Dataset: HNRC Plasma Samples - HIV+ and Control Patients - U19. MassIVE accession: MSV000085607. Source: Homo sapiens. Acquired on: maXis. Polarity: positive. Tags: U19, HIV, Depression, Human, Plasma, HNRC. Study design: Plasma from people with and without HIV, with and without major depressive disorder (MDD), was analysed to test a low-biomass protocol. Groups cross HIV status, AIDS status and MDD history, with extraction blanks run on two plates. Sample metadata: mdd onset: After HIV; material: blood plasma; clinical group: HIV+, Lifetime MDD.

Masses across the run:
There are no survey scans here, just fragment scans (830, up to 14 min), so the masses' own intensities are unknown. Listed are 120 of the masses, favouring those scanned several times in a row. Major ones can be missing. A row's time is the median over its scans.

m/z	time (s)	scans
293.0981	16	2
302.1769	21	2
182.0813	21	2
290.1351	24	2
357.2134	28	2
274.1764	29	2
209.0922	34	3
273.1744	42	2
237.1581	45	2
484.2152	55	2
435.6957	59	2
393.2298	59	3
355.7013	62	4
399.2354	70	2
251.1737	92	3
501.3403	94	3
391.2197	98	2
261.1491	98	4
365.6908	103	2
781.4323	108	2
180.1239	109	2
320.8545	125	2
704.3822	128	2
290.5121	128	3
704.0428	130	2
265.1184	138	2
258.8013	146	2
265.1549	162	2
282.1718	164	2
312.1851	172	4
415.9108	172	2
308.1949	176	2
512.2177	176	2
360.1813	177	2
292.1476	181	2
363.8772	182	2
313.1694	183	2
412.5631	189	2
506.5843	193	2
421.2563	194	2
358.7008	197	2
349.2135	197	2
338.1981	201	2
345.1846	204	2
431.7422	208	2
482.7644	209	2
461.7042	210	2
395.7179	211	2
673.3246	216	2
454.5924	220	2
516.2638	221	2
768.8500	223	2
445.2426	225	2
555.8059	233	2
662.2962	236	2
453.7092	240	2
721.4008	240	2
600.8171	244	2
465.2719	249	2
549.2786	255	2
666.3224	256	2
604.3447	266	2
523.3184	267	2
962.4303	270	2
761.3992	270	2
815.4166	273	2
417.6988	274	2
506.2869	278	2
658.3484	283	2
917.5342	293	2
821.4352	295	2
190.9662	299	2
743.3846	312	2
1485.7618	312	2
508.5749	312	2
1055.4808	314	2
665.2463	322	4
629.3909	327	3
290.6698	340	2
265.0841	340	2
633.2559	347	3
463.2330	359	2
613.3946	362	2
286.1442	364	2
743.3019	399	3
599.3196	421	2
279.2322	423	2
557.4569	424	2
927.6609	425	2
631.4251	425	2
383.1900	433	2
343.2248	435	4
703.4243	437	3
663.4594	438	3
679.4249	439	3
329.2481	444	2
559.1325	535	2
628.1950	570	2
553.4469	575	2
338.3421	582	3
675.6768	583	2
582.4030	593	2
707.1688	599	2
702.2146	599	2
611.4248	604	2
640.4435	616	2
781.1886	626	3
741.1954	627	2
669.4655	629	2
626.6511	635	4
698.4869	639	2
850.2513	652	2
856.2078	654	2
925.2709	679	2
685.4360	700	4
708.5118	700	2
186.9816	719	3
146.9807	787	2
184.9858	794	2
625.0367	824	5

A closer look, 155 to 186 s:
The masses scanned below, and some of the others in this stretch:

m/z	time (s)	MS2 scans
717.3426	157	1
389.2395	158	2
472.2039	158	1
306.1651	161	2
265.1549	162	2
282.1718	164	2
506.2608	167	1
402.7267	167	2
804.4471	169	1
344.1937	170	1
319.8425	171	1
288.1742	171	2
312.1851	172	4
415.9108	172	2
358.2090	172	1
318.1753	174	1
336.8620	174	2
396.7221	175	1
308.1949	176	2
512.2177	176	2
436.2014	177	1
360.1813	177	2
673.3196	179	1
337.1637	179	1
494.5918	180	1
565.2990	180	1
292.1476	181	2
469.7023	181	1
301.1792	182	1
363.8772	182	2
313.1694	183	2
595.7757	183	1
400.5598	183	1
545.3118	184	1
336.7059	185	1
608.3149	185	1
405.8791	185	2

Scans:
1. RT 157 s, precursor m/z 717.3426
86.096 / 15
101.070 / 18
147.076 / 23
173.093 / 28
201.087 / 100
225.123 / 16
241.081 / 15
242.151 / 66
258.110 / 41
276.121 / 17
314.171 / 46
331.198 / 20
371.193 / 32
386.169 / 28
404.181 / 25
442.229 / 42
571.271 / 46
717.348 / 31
Likely formula C29H48N8O13 ([M+H]+, ion C29H49N8O13+).
Assigned peaks: 717.348 = precursor; 571.271 = C24H39N6O10+; 314.171 = C14H24N3O5+; 276.121 = C11H14N7O2+; 242.151 = C11H20N3O3+; 241.081 = C8H11N5O4+•; 225.123 = C11H17N2O3+; 201.087 = C8H13N2O4+; 173.093 = C7H13N2O3+; 147.076 = C5H11N2O3+; 101.070 = C4H9N2O+; 86.096 = C5H12N+

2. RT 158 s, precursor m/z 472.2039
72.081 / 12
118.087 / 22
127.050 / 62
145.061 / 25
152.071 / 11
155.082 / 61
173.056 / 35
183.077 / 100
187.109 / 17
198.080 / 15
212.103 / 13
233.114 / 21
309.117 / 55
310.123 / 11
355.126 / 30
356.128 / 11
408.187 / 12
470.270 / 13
Composition C19H30N5O9+; not identified further.
Assigned peaks: 408.187 = C18H26N5O6+; 355.126 = C14H19N4O7+; 309.117 = C12H21O9+; 233.114 = C9H17N2O5+; 212.103 = C9H14N3O3+; 198.080 = C12H10N2O+•; 183.077 = C8H11N2O3+; 173.056 = C6H9N2O4+; 155.082 = C7H11N2O2+; 152.071 = C8H10NO2+; 145.061 = C5H9N2O3+; 127.050 = C5H7N2O2+; 118.087 = C5H12NO2+; 72.081 = C4H10N+
Ranked candidates for C19H29N5O9 [M+H]+: CC(NC(=O)C1CCC(=O)N1)C(=O)NCC(=O)NC(CC(=O)O)C(=O)NC(C(=O)O)C(C)C (in silico) (12%); other (88%)

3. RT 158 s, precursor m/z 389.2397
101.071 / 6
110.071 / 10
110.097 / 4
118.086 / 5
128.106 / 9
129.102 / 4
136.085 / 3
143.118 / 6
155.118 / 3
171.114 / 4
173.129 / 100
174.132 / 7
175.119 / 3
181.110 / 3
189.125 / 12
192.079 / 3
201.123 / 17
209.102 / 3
Likely formula C17H32N4O6 ([M+H]+, ion C17H33N4O6+).
Assigned peaks: 201.123 = C9H17N2O3+; 173.129 = C8H17N2O2+; 171.114 = C8H15N2O2+; 143.118 = C7H15N2O+; 128.106 = C7H14NO+; 118.086 = C5H12NO2+; 110.071 = C5H8N3+; 101.071 = C4H9N2O+

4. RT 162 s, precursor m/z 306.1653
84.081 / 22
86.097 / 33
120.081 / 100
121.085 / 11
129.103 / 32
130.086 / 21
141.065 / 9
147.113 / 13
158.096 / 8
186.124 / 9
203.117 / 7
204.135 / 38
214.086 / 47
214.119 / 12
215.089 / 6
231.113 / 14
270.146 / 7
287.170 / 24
Small ions: 147.113 C6H15N2O2+, 130.086 C6H12NO2+, 129.103 C6H13N2O+, 120.081 C8H10N+, 84.081 C5H10N+. Commonly read as 120.081 (phenylalanine immonium), 84.081 (lysine or pipecolate immonium), though other structures fit. No formula scored well. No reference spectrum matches.

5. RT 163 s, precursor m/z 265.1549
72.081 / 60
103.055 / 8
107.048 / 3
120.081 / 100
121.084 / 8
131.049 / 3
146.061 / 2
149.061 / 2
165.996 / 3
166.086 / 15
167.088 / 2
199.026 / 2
Likely formula C14H20N2O3 ([M+H]+, ion C14H21N2O3+). Likely class: Carboxylic acids and derivatives.
Assigned peaks: 166.086 = C9H12NO2+; 120.081 = C8H10N+; 103.055 = C8H7+; 72.081 = C4H10N+
Ranked candidates for C14H20N2O3 [M+H]+: Valylphenylalanine, CC(C)C(N)C(=O)NC(Cc1ccccc1)C(=O)O (10%); other (90%)

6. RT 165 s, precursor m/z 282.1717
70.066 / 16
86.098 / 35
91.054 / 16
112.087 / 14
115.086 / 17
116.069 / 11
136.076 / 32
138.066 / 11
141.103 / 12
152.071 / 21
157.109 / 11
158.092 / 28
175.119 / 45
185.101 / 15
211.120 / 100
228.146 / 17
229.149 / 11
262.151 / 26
Small ions: 152.071 C8H10NO2+, 136.076 C8H10NO+, 91.054 C7H7+. Commonly read as 136.076 (tyrosine immonium), 91.054 (benzyl or tropylium), though other structures fit. No formula scored well. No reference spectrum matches.

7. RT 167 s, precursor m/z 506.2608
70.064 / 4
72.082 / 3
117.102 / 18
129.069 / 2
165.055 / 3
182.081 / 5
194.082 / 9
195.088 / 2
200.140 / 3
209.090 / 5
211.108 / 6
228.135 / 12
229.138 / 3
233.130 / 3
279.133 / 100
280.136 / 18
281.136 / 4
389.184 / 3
Best ion formula, uncertain: C24H36N5O7+.
Assigned peaks: 228.135 = C10H18N3O3+; 211.108 = C10H15N2O3+; 182.081 = C9H12NO3+; 117.102 = C5H13N2O+

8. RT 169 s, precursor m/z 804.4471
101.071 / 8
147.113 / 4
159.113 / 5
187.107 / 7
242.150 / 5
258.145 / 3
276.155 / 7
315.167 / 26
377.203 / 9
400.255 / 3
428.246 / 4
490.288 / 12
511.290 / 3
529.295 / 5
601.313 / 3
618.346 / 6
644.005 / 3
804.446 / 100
Small ions: 159.113 C7H15N2O2+, 147.113 C6H15N2O2+, 101.071 C4H9N2O+. No formula scored well. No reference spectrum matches.

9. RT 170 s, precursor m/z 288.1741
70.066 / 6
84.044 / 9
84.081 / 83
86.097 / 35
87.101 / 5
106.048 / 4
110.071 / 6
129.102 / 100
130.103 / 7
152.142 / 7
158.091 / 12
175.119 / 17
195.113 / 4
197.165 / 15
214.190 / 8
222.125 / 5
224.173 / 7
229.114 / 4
Small ions: 129.102 C6H13N2O+, 84.081 C5H10N+, 84.044 C4H6NO+, 70.066 C4H8N+. Commonly read as 84.081 (lysine or pipecolate immonium), though other structures fit. No formula scored well. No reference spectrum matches.

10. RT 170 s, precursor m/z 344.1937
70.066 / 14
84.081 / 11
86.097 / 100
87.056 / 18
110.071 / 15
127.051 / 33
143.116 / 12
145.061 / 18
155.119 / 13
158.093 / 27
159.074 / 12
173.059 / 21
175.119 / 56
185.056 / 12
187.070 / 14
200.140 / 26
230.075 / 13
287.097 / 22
Small ions: 145.061 C5H9N2O3+, 127.051 C5H7N2O2+, 110.071 C5H8N3+, 87.056 C3H7N2O+, 86.097 C5H12N+, 84.081 C5H10N+. Commonly read as 110.071 (histidine immonium), 86.097 (leucine or isoleucine immonium), though other structures fit. No formula scored well. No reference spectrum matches.

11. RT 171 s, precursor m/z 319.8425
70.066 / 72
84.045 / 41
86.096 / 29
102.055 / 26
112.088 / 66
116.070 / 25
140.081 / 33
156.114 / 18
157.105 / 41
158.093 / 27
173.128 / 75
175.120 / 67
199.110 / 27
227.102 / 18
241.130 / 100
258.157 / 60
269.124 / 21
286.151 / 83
Small ions: 116.070 C5H10NO2+, 102.055 C4H8NO2+, 86.096 C5H12N+, 84.045 C4H6NO+. Commonly read as 86.096 (leucine or isoleucine immonium), 84.045 (glutamate or glutamine fragment), though other structures fit. No formula scored well. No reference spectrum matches.

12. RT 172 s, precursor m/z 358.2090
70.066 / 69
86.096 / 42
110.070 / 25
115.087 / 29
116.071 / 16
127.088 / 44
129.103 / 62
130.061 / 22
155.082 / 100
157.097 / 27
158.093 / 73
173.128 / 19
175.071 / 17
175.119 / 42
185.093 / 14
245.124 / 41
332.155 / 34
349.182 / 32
Best ion formula, uncertain: C15H28N5O5+.
Assigned peaks: 245.124 = C9H17N4O4+; 185.093 = C8H13N2O3+; 175.119 = C6H15N4O2+; 175.071 = C6H11N2O4+; 173.128 = C8H17N2O2+; 158.093 = C6H12N3O2+; 157.097 = C7H13N2O2+; 155.082 = C7H11N2O2+; 130.061 = C4H8N3O2+; 129.103 = C6H13N2O+; 116.071 = C5H10NO2+; 115.087 = C5H11N2O+; 110.070 = C5H8N3+; 86.096 = C5H12N+; 70.066 = C4H8N+

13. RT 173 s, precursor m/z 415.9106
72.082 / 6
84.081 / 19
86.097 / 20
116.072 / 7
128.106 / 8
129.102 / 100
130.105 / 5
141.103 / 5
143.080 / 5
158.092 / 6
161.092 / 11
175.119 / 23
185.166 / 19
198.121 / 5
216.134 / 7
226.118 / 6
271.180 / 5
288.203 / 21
Small ions: 158.092 C6H12N3O2+, 129.102 C6H13N2O+, 86.097 C5H12N+, 84.081 C5H10N+. Commonly read as 86.097 (leucine or isoleucine immonium), 84.081 (lysine or pipecolate immonium), though other structures fit. No formula scored well. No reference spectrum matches.

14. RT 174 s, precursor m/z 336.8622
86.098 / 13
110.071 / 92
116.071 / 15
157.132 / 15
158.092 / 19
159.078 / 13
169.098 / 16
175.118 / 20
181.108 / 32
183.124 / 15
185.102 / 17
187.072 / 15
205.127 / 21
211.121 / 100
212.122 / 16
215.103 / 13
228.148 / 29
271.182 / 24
Small ions: 116.071 C5H10NO2+, 110.071 C5H8N3+. Commonly read as 110.071 (histidine immonium), though other structures fit. No formula scored well. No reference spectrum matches.

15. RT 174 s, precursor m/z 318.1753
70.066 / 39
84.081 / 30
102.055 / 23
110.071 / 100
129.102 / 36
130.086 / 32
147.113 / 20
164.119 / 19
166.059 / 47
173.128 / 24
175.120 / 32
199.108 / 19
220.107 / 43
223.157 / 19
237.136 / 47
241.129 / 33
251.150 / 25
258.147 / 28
Small ions: 173.128 C8H17N2O2+, 147.113 C6H15N2O2+, 129.102 C6H13N2O+, 110.071 C5H8N3+, 102.055 C4H8NO2+, 84.081 C5H10N+, 70.066 C4H8N+. Commonly read as 110.071 (histidine immonium), 84.081 (lysine or pipecolate immonium), 70.066 (proline immonium), though other structures fit. No formula scored well. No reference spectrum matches.

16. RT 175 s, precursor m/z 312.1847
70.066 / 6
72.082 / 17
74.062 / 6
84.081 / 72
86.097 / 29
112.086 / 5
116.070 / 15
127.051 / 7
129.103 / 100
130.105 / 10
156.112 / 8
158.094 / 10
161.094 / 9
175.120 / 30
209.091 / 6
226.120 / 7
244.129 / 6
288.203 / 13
Small ions: 129.103 C6H13N2O+, 86.097 C5H12N+, 84.081 C5H10N+. Commonly read as 86.097 (leucine or isoleucine immonium), 84.081 (lysine or pipecolate immonium), though other structures fit. No formula scored well. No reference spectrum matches.

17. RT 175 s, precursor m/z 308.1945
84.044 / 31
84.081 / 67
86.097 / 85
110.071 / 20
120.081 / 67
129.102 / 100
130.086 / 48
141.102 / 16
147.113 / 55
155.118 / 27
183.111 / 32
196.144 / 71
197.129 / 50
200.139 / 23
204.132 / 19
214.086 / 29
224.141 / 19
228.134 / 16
Small ions: 147.113 C6H15N2O2+, 141.102 C7H13N2O+, 129.102 C6H13N2O+, 84.081 C5H10N+, 84.044 C4H6NO+. Commonly read as 84.081 (lysine or pipecolate immonium), 84.044 (glutamate or glutamine fragment), though other structures fit. No formula scored well. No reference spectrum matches.

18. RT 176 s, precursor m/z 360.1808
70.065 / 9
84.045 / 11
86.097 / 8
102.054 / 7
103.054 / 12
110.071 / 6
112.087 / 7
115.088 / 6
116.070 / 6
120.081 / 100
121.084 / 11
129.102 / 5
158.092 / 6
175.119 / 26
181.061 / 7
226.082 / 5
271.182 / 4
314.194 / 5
Small ions: 129.102 C6H13N2O+, 120.081 C8H10N+, 112.087 C5H10N3+, 110.071 C5H8N3+, 103.054 C8H7+, 86.097 C5H12N+, 84.045 C4H6NO+, 70.065 C4H8N+. Commonly read as 120.081 (phenylalanine immonium), though other structures fit. No formula scored well. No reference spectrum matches.

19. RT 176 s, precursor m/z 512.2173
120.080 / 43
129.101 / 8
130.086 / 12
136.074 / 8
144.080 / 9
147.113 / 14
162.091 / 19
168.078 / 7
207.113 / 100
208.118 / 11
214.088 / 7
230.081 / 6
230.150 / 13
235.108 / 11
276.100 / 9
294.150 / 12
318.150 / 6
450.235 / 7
Small ions: 147.113 C6H15N2O2+, 130.086 C6H12NO2+, 120.080 C8H10N+. Commonly read as 120.080 (phenylalanine immonium), though other structures fit. No formula scored well. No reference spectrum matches.

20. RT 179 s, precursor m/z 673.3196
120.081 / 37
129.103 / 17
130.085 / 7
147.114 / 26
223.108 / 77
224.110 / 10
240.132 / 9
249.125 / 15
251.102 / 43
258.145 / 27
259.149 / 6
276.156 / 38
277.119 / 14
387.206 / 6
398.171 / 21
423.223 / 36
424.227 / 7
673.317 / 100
Likely formula C32H44N6O10 ([M+H]+, ion C32H45N6O10+).
Assigned peaks: 673.317 = precursor; 398.171 = C21H24N3O5+; 277.119 = C14H17N2O4+; 276.156 = C11H22N3O5+; 258.145 = C11H20N3O4+; 251.102 = C12H15N2O4+; 223.108 = C11H15N2O3+; 147.114 = C6H15N2O2+; 129.103 = C6H13N2O+; 120.081 = C8H10N+
Ranked candidates for C32H44N6O10 [M+H]+: NCCCCC(NC(=O)C(CCC(=O)O)NC(=O)C(Cc1ccccc1)NC(=O)C(CO)NC(=O)C(N)Cc1ccc(O)cc1)C(=O)O (in silico) (9%); CC(NC(=O)C(CCC(=O)O)NC(=O)C(N)Cc1ccc(O)cc1)C(=O)NC(Cc1ccc(O)cc1)C(=O)NC(CCCCN)C(=O)O (7%); NCCCCC(NC(=O)C(Cc1ccc(O)cc1)NC(=O)C(CO)NC(=O)C(CCC(=O)O)NC(=O)C(N)Cc1ccccc1)C(=O)O (in silico) (3%); other (81%)

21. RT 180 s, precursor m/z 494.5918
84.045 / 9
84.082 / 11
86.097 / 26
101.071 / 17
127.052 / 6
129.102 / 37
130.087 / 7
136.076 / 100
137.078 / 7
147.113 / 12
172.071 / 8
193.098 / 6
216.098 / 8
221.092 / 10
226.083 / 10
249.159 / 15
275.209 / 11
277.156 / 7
Small ions: 147.113 C6H15N2O2+, 136.076 C8H10NO+, 130.087 C6H12NO2+, 129.102 C6H13N2O+, 101.071 C4H9N2O+, 86.097 C5H12N+, 84.045 C4H6NO+. Commonly read as 136.076 (tyrosine immonium), 86.097 (leucine or isoleucine immonium), though other structures fit. No formula scored well. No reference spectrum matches.

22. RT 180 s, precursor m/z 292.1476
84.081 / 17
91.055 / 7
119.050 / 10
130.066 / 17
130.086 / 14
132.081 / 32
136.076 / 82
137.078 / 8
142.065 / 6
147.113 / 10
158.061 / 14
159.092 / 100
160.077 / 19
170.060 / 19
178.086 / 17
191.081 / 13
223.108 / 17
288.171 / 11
Small ions: 159.092 C10H11N2+, 147.113 C6H15N2O2+, 142.065 C10H8N+, 136.076 C8H10NO+, 132.081 C9H10N+, 130.066 C9H8N+, 91.055 C7H7+, 84.081 C5H10N+. Commonly read as 159.092 (tryptophan immonium), 136.076 (tyrosine immonium), 130.066 (indole methylene), though other structures fit. Candidate ion formulas, none certain: C15H22N3OS+ 0.13. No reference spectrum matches.

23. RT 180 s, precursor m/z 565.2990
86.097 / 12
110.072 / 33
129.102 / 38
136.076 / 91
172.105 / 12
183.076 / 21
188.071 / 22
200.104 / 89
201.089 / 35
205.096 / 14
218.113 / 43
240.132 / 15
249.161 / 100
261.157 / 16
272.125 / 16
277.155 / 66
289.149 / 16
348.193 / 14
Small ions: 136.076 C8H10NO+. Commonly read as 136.076 (tyrosine immonium), though other structures fit. No formula scored well. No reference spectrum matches.

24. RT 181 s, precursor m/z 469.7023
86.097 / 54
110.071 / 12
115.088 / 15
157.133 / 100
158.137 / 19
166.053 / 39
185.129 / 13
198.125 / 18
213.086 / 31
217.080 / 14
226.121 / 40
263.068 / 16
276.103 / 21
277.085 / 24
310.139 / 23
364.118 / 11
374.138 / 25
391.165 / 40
Small ions: 110.071 C5H8N3+, 86.097 C5H12N+. Commonly read as 86.097 (leucine or isoleucine immonium), though other structures fit. No formula scored well. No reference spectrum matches.

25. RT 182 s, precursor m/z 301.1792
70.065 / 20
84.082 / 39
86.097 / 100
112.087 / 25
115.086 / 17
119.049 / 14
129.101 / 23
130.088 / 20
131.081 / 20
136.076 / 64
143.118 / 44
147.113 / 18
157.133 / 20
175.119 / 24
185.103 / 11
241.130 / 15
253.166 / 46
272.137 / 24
Small ions: 143.118 C7H15N2O+, 136.076 C8H10NO+, 119.049 C8H7O+, 112.087 C5H10N3+, 86.097 C5H12N+, 70.065 C4H8N+. Commonly read as 136.076 (tyrosine immonium), 86.097 (leucine or isoleucine immonium), 70.065 (proline immonium), though other structures fit. No formula scored well. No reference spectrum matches.

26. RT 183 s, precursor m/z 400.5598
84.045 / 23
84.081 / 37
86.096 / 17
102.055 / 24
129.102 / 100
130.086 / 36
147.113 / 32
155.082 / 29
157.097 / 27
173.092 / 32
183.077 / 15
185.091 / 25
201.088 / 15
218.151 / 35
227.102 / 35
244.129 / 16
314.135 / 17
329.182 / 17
Small ions: 173.092 C7H13N2O3+, 157.097 C7H13N2O2+, 155.082 C7H11N2O2+, 147.113 C6H15N2O2+, 130.086 C6H12NO2+, 129.102 C6H13N2O+, 102.055 C4H8NO2+, 86.096 C5H12N+, 84.081 C5H10N+, 84.045 C4H6NO+. Commonly read as 86.096 (leucine or isoleucine immonium), 84.081 (lysine or pipecolate immonium), 84.045 (glutamate or glutamine fragment), though other structures fit. No formula scored well. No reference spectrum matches.

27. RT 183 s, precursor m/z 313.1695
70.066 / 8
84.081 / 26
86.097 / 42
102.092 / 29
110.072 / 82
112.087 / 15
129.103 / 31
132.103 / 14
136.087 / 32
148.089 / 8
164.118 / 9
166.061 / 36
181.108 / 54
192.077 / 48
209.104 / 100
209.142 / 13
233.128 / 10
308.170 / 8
Small ions: 164.118 C9H14N3+, 136.087 C7H10N3+, 112.087 C5H10N3+, 110.072 C5H8N3+, 102.092 C5H12NO+, 86.097 C5H12N+, 84.081 C5H10N+. Commonly read as 110.072 (histidine immonium), 86.097 (leucine or isoleucine immonium), 84.081 (lysine or pipecolate immonium), though other structures fit. Candidate ion formulas, none certain: C14H25N4O2S+ 0.35. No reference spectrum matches.

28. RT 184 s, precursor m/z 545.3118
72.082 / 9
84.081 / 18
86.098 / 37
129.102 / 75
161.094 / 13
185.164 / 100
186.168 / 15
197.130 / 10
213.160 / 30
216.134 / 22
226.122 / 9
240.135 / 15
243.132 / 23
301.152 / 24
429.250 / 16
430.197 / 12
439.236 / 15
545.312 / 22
Small ions: 129.102 C6H13N2O+, 84.081 C5H10N+. Commonly read as 84.081 (lysine or pipecolate immonium), though other structures fit. No formula scored well. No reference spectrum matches.

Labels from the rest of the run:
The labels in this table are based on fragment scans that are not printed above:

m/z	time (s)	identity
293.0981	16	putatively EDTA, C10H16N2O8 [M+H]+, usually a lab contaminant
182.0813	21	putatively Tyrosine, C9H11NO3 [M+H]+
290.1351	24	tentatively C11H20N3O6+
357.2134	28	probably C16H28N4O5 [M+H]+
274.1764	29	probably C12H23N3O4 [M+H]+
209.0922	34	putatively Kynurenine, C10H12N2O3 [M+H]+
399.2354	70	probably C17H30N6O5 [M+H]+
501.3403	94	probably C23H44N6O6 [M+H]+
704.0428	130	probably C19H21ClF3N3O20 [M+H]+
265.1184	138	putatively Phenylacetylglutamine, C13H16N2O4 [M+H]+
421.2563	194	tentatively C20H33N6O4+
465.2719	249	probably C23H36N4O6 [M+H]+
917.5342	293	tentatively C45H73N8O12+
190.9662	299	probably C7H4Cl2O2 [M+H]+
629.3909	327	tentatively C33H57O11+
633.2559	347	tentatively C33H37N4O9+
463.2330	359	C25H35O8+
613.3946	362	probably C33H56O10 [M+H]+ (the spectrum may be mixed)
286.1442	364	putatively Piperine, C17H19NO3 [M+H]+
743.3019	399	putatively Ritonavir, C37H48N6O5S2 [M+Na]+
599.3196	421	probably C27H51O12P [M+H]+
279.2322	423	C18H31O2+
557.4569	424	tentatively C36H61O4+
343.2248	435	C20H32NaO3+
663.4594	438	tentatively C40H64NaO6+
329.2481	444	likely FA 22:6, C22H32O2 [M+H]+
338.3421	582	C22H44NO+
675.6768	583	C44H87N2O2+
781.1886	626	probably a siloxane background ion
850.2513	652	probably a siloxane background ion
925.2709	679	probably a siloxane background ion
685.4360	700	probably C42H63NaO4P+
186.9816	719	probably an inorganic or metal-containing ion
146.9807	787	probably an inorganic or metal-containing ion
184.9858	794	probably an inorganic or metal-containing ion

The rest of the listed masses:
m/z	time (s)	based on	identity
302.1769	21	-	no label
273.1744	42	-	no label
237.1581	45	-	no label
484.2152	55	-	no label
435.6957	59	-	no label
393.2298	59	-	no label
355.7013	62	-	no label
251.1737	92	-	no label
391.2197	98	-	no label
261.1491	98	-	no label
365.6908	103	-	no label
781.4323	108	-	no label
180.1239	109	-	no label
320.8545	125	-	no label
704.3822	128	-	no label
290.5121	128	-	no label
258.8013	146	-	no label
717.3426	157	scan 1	probably C29H48N8O13 [M+H]+
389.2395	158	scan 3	probably C17H32N4O6 [M+H]+
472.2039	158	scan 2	C19H30N5O9+
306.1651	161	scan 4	no label
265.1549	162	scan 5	probably C14H20N2O3 [M+H]+
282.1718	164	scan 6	no label
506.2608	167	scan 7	tentatively C24H36N5O7+
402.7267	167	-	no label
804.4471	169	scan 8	no label
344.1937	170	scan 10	no label
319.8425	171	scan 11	no label
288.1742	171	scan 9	no label
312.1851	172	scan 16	no label
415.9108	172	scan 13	no label
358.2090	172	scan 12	tentatively C15H28N5O5+
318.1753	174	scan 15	no label
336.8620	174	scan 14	no label
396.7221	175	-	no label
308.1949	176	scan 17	no label
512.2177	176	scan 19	no label
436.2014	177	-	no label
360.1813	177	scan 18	no label
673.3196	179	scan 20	probably C32H44N6O10 [M+H]+
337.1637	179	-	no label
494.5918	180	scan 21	no label
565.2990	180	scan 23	no label
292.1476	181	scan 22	no label
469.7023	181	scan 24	no label
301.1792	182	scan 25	no label
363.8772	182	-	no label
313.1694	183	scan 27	no label
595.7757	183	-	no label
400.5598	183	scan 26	no label
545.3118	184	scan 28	no label
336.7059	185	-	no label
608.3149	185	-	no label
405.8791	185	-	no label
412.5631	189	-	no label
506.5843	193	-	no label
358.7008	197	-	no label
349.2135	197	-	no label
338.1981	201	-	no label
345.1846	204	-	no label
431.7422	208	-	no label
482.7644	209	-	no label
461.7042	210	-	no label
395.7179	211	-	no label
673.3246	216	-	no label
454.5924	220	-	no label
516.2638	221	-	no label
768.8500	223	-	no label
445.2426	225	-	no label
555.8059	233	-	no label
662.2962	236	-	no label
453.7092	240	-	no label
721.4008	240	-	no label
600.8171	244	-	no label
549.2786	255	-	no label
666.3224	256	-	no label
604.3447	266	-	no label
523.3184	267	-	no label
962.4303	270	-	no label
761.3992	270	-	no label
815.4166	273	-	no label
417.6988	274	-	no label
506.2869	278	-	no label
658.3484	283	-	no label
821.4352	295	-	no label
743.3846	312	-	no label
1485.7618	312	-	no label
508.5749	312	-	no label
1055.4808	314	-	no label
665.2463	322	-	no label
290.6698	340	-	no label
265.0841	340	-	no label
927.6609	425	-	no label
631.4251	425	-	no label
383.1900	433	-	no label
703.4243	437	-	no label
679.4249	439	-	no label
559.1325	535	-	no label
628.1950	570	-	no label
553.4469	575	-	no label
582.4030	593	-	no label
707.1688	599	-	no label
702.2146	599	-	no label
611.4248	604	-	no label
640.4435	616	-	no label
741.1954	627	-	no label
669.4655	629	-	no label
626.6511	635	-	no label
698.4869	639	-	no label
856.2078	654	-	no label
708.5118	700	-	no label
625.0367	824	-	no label